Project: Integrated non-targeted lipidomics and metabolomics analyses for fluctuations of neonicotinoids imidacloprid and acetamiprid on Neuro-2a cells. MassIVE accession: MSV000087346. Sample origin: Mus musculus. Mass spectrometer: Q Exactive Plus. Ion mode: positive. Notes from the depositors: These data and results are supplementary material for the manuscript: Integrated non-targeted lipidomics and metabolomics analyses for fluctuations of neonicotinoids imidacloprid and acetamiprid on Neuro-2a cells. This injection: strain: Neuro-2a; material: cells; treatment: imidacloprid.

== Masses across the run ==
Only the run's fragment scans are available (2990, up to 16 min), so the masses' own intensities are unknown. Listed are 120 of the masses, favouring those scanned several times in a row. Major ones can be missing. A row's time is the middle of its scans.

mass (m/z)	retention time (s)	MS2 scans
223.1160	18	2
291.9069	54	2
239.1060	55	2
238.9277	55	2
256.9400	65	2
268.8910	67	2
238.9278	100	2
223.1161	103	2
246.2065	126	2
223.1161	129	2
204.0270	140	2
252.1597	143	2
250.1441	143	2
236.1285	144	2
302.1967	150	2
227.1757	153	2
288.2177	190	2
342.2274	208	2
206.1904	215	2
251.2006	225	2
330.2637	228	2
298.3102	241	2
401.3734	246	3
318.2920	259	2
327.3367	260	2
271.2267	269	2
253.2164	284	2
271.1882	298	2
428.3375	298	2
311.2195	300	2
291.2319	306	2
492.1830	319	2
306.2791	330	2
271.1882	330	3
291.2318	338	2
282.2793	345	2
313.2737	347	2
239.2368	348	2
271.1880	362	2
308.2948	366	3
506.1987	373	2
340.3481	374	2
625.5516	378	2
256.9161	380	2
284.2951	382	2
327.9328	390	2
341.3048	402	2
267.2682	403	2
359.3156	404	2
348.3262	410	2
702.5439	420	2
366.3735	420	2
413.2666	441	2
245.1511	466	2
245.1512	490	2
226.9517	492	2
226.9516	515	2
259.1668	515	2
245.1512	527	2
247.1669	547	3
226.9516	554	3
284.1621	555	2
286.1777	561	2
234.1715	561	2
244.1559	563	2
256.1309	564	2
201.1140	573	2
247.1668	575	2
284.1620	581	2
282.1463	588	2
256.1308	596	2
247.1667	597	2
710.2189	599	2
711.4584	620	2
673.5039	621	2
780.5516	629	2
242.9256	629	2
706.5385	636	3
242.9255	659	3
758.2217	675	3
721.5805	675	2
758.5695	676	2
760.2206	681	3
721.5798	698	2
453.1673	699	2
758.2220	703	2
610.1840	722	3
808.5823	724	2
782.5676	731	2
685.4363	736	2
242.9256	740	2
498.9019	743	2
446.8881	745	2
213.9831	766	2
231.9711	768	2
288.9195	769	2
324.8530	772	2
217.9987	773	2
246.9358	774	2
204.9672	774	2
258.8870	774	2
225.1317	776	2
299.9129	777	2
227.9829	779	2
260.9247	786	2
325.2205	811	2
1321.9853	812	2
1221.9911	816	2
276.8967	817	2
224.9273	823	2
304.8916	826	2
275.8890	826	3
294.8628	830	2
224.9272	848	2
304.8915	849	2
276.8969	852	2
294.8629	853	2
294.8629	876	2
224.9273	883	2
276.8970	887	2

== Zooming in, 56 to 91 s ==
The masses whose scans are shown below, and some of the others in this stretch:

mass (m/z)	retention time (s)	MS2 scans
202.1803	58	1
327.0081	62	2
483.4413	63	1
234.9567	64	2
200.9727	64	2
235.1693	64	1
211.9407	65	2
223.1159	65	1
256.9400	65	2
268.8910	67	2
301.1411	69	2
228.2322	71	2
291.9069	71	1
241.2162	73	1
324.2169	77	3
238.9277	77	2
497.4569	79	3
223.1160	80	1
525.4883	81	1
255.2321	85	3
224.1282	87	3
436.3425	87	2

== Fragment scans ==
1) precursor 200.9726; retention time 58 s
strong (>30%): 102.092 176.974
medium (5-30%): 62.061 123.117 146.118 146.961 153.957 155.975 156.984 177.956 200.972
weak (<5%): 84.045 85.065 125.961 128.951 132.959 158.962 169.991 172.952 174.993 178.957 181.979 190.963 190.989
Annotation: Likely inorganic or metal-containing ion. Confidence 0.80.

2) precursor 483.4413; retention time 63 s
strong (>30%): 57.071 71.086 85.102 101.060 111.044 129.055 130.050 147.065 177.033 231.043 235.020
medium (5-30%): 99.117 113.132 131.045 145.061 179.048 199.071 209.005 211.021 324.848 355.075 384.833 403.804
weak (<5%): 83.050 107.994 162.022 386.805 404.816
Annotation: Likely formula C30H58O4 ([M+H]+, ion C30H59O4+). Confidence 0.85. Class: Fatty Acyls.
Assigned peaks: m/z 57.071 C4H9+; m/z 71.086 C5H11+; m/z 85.102 C6H13+; m/z 99.117 C7H15+; m/z 101.060 C5H9O2+; m/z 111.044 C6H7O2+; m/z 113.132 C8H17+; m/z 129.055 C6H9O3+; m/z 147.065 C6H11O4+

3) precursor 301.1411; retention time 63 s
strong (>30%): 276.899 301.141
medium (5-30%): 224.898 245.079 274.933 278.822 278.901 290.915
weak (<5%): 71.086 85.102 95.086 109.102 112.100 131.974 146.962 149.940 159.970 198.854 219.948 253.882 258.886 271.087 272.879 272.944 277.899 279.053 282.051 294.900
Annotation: Ion formula probably C16H22NaO4+. This scan alone may not settle the call.

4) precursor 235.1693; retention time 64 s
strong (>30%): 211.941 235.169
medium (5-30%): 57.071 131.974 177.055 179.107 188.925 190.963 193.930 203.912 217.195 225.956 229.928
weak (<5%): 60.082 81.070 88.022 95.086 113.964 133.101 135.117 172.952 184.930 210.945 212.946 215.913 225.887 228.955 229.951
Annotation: Ion formula probably C15H23O2+. This scan alone may not settle the call. Much of the strong signal is not assigned to this ion.

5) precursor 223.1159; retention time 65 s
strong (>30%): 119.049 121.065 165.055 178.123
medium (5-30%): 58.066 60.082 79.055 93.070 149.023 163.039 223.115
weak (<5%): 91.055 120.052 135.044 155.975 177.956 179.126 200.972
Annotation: Composition C12H16NO3+; not identified further. The selected precursor is its M+1 isotope peak. Confidence 0.93.

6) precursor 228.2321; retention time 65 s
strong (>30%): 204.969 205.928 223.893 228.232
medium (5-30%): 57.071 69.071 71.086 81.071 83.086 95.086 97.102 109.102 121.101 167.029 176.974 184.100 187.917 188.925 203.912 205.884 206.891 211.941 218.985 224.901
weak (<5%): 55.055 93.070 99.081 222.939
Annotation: Likely formula C14H26O ([M+NH4]+, ion C14H30NO+). Much of the strong signal is not assigned to this ion.

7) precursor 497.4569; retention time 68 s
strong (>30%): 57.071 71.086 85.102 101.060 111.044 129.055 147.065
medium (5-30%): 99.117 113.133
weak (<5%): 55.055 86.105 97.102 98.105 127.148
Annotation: Composition C31H61O4+; not identified further. Confidence 0.92. Class: Fatty Acyls. This scan alone may not settle the call.
Assigned peaks: m/z 57.071 C4H9+; m/z 71.086 C5H11+; m/z 85.102 C6H13+; m/z 99.117 C7H15+; m/z 101.060 C5H9O2+; m/z 111.044 C6H7O2+; m/z 113.133 C8H17+; m/z 129.055 C6H9O3+; m/z 147.065 C6H11O4+

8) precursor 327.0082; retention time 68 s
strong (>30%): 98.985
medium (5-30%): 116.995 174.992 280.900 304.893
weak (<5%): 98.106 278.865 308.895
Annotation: Composition C9H19Cl3O4P+; not identified further.

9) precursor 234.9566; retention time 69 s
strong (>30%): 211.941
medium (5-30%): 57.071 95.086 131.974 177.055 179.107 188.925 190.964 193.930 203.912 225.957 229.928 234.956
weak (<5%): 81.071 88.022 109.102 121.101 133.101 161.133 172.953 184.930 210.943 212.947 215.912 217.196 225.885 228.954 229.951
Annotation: Likely inorganic or metal-containing ion. Confidence 0.80.

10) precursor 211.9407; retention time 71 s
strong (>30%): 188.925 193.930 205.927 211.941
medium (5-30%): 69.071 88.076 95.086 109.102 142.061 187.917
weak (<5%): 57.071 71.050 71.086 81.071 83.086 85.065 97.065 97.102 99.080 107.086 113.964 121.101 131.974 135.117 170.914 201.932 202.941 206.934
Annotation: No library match. No confident formula. Precursor loses H2O to 193.930.

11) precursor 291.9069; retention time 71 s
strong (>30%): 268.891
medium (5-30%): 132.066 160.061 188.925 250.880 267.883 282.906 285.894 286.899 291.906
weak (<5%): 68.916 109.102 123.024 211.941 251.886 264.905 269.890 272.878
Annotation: Likely inorganic or metal-containing ion. Confidence 0.80.

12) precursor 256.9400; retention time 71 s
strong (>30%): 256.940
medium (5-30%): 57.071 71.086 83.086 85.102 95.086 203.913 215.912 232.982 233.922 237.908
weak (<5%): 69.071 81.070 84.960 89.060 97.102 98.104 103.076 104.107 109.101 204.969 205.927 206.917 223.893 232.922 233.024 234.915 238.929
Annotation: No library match. No confident formula. Precursor loses H2O to 238.929.

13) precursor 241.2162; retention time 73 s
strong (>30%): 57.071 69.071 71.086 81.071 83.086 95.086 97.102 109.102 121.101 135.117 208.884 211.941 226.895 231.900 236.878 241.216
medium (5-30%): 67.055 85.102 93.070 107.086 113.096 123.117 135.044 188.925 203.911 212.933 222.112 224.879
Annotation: Composition C15H29O2+; not identified further. Confidence 0.91.
Assigned peaks: m/z 57.071 C4H9+ (loss of C11H20O2); m/z 67.055 C5H7+ (loss of C10H22O2); m/z 69.071 C5H9+ (loss of C10H20O2); m/z 71.086 C5H11+ (loss of C10H18O2); m/z 81.071 C6H9+ (loss of C9H20O2); m/z 83.086 C6H11+ (loss of C9H18O2); m/z 85.102 C6H13+ (loss of C9H16O2); m/z 93.070 C7H9+; m/z 95.086 C7H11+ (loss of C8H18O2); m/z 97.102 C7H13+ (loss of C8H16O2); m/z 107.086 C8H11+; m/z 109.102 C8H13+ (loss of C7H16O2); m/z 113.096 C7H13O+ (loss of C8H16O); m/z 121.101 C9H13+; m/z 123.117 C9H15+ (loss of C6H14O2); m/z 241.216 precursor

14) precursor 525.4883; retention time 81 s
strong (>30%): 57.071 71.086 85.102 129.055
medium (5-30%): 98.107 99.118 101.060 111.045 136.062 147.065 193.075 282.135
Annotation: Ion formula probably C33H65O4+. Confidence 0.79. Class: Fatty Acyls.
Assigned peaks: m/z 57.071 C4H9+; m/z 71.086 C5H11+; m/z 85.102 C6H13+; m/z 99.118 C7H15+; m/z 101.060 C5H9O2+; m/z 111.045 C6H7O2+; m/z 129.055 C6H9O3+; m/z 147.065 C6H11O4+

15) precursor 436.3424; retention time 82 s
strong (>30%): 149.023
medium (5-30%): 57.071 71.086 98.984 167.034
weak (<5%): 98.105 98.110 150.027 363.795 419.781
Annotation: Likely formula C26H42O4 ([M+NH4]+, ion C26H46NO4+). Confidence 0.91. Class: Benzene and substituted derivatives.
Candidates for C26H42O4 [M+NH4]+, with the chance of each: Dinonyl phthalate, CCCCCCCCCOC(=O)c1ccccc1C(=O)OCCCCCCCCC 11%; Octyl decyl phthalate, CCCCCCCCCCOC(=O)c1ccccc1C(=O)OCCCCCCCC 5%; 1-O-heptyl 2-O-undecyl benzene-1,2-dicarboxylate, CCCCCCCCCCCOC(=O)c1ccccc1C(=O)OCCCCCCC 4%; bis(2-ethylheptyl) benzene-1,2-dicarboxylate, CCCCCC(CC)COC(=O)c1ccccc1C(=O)OCC(CC)CCCCC 3%; not listed 77%
Assigned peaks: m/z 57.071 C4H9+; m/z 71.086 C5H11+; m/z 149.023 C8H5O3+; m/z 167.034 C8H7O4+

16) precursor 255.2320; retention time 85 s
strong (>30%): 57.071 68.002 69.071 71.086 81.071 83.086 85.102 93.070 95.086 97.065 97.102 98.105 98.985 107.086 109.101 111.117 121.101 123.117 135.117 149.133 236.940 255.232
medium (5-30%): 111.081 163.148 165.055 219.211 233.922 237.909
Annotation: Composition C16H31O2+; not identified further. Confidence 1.00. Class: Fatty Acyls. Possibly formed in the source.
Assigned peaks: m/z 57.071 C4H9+ (loss of C12H22O2); m/z 69.071 C5H9+ (loss of C11H22O2); m/z 71.086 C5H11+ (loss of C11H20O2); m/z 81.071 C6H9+ (loss of C10H22O2); m/z 83.086 C6H11+ (loss of C10H20O2); m/z 85.102 C6H13+ (loss of C10H18O2); m/z 93.070 C7H9+; m/z 95.086 C7H11+ (loss of C9H20O2); m/z 97.065 C6H9O+ (loss of C10H22O); m/z 97.102 C7H13+ (loss of C9H18O2); m/z 107.086 C8H11+; m/z 109.101 C8H13+ (loss of C8H18O2); m/z 111.081 C7H11O+ (loss of C9H20O); m/z 111.117 C8H15+ (loss of C8H16O2); m/z 121.101 C9H13+; m/z 123.117 C9H15+ (loss of C7H16O2); m/z 135.117 C10H15+; m/z 219.211 C16H27+ (loss of 2 H2O); m/z 255.232 precursor

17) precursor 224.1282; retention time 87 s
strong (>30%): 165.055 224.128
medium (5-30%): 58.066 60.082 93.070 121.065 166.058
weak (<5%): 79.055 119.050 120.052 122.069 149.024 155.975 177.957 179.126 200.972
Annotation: Composition C12H18NO3+; not identified further. Confidence 1.00.
Assigned peaks: m/z 58.066 C3H8N+ (loss of C9H10O3); m/z 60.082 C3H10N+ (loss of C9H8O3); m/z 79.055 C6H7+ (loss of C6H11NO3); m/z 93.070 C7H9+ (loss of C5H9NO3); m/z 121.065 C8H9O+ (loss of C4H9NO2); m/z 165.055 C9H9O3+ (loss of C3H9N); m/z 224.128 precursor

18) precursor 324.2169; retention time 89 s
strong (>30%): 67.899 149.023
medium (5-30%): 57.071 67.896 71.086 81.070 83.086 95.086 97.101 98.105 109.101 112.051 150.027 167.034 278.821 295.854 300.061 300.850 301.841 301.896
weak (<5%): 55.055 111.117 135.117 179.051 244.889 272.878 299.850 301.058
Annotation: Composition C18H30NO4+; not identified further. Confidence 0.99. Class: Benzene and substituted derivatives.
Candidates for C18H26O4 [M+NH4]+, with the chance of each: Dipentyl phthalate, CCCCCOC(=O)c1ccccc1C(=O)OCCCCC 4%; Diisopentyl phthalate, CC(C)CCOC(=O)c1ccccc1C(=O)OCCC(C)C 3%; Decyl hydrogen phthalate, CCCCCCCCCCOC(=O)c1ccccc1C(=O)O 3%; not listed 90%
Assigned peaks: m/z 55.055 C4H7+; m/z 57.071 C4H9+; m/z 71.086 C5H11+; m/z 81.070 C6H9+; m/z 83.086 C6H11+; m/z 95.086 C7H11+; m/z 97.101 C7H13+; m/z 109.101 C8H13+; m/z 111.117 C8H15+; m/z 135.117 C10H15+ (loss of C8H15NO4); m/z 149.023 C8H5O3+; m/z 167.034 C8H7O4+ (loss of C10H23N)

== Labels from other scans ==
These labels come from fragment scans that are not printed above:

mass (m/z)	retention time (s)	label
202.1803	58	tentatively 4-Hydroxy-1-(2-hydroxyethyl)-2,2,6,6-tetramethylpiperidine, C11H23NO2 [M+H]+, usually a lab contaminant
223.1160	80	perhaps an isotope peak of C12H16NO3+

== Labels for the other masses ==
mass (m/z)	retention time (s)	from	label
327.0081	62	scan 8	probably C9H19Cl3O4P+
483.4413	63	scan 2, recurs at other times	probably C30H58O4 [M+H]+ (perhaps background, or a peak's tail)
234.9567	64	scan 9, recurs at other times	probably an inorganic or metal-containing ion (perhaps background, or a peak's tail)
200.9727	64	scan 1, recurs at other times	probably an inorganic or metal-containing ion (perhaps background, or a peak's tail)
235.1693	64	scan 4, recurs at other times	tentatively C15H23O2+ (the spectrum may be mixed) (perhaps background, or a peak's tail)
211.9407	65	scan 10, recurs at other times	unknown (perhaps background, or a peak's tail)
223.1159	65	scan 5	perhaps an isotope peak of C12H16NO3+
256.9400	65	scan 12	unknown
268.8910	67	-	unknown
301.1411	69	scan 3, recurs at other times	tentatively C16H22NaO4+ (perhaps background, or a peak's tail)
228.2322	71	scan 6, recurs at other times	probably C14H26O [M+NH4]+ (the spectrum may be mixed) (perhaps background, or a peak's tail)
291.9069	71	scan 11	probably an inorganic or metal-containing ion
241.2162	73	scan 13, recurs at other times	C15H29O2+ (perhaps background, or a peak's tail)
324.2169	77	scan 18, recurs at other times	C18H30NO4+ (perhaps background, or a peak's tail)
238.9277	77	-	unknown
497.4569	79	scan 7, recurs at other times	probably C31H61O4+ (perhaps background, or a peak's tail)
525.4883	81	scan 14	tentatively C33H65O4+
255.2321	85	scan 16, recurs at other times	C16H31O2+ (perhaps background, or a peak's tail)
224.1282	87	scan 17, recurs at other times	C12H18NO3+ (perhaps background, or a peak's tail)
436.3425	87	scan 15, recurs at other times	probably C26H42O4 [M+NH4]+ (perhaps background, or a peak's tail)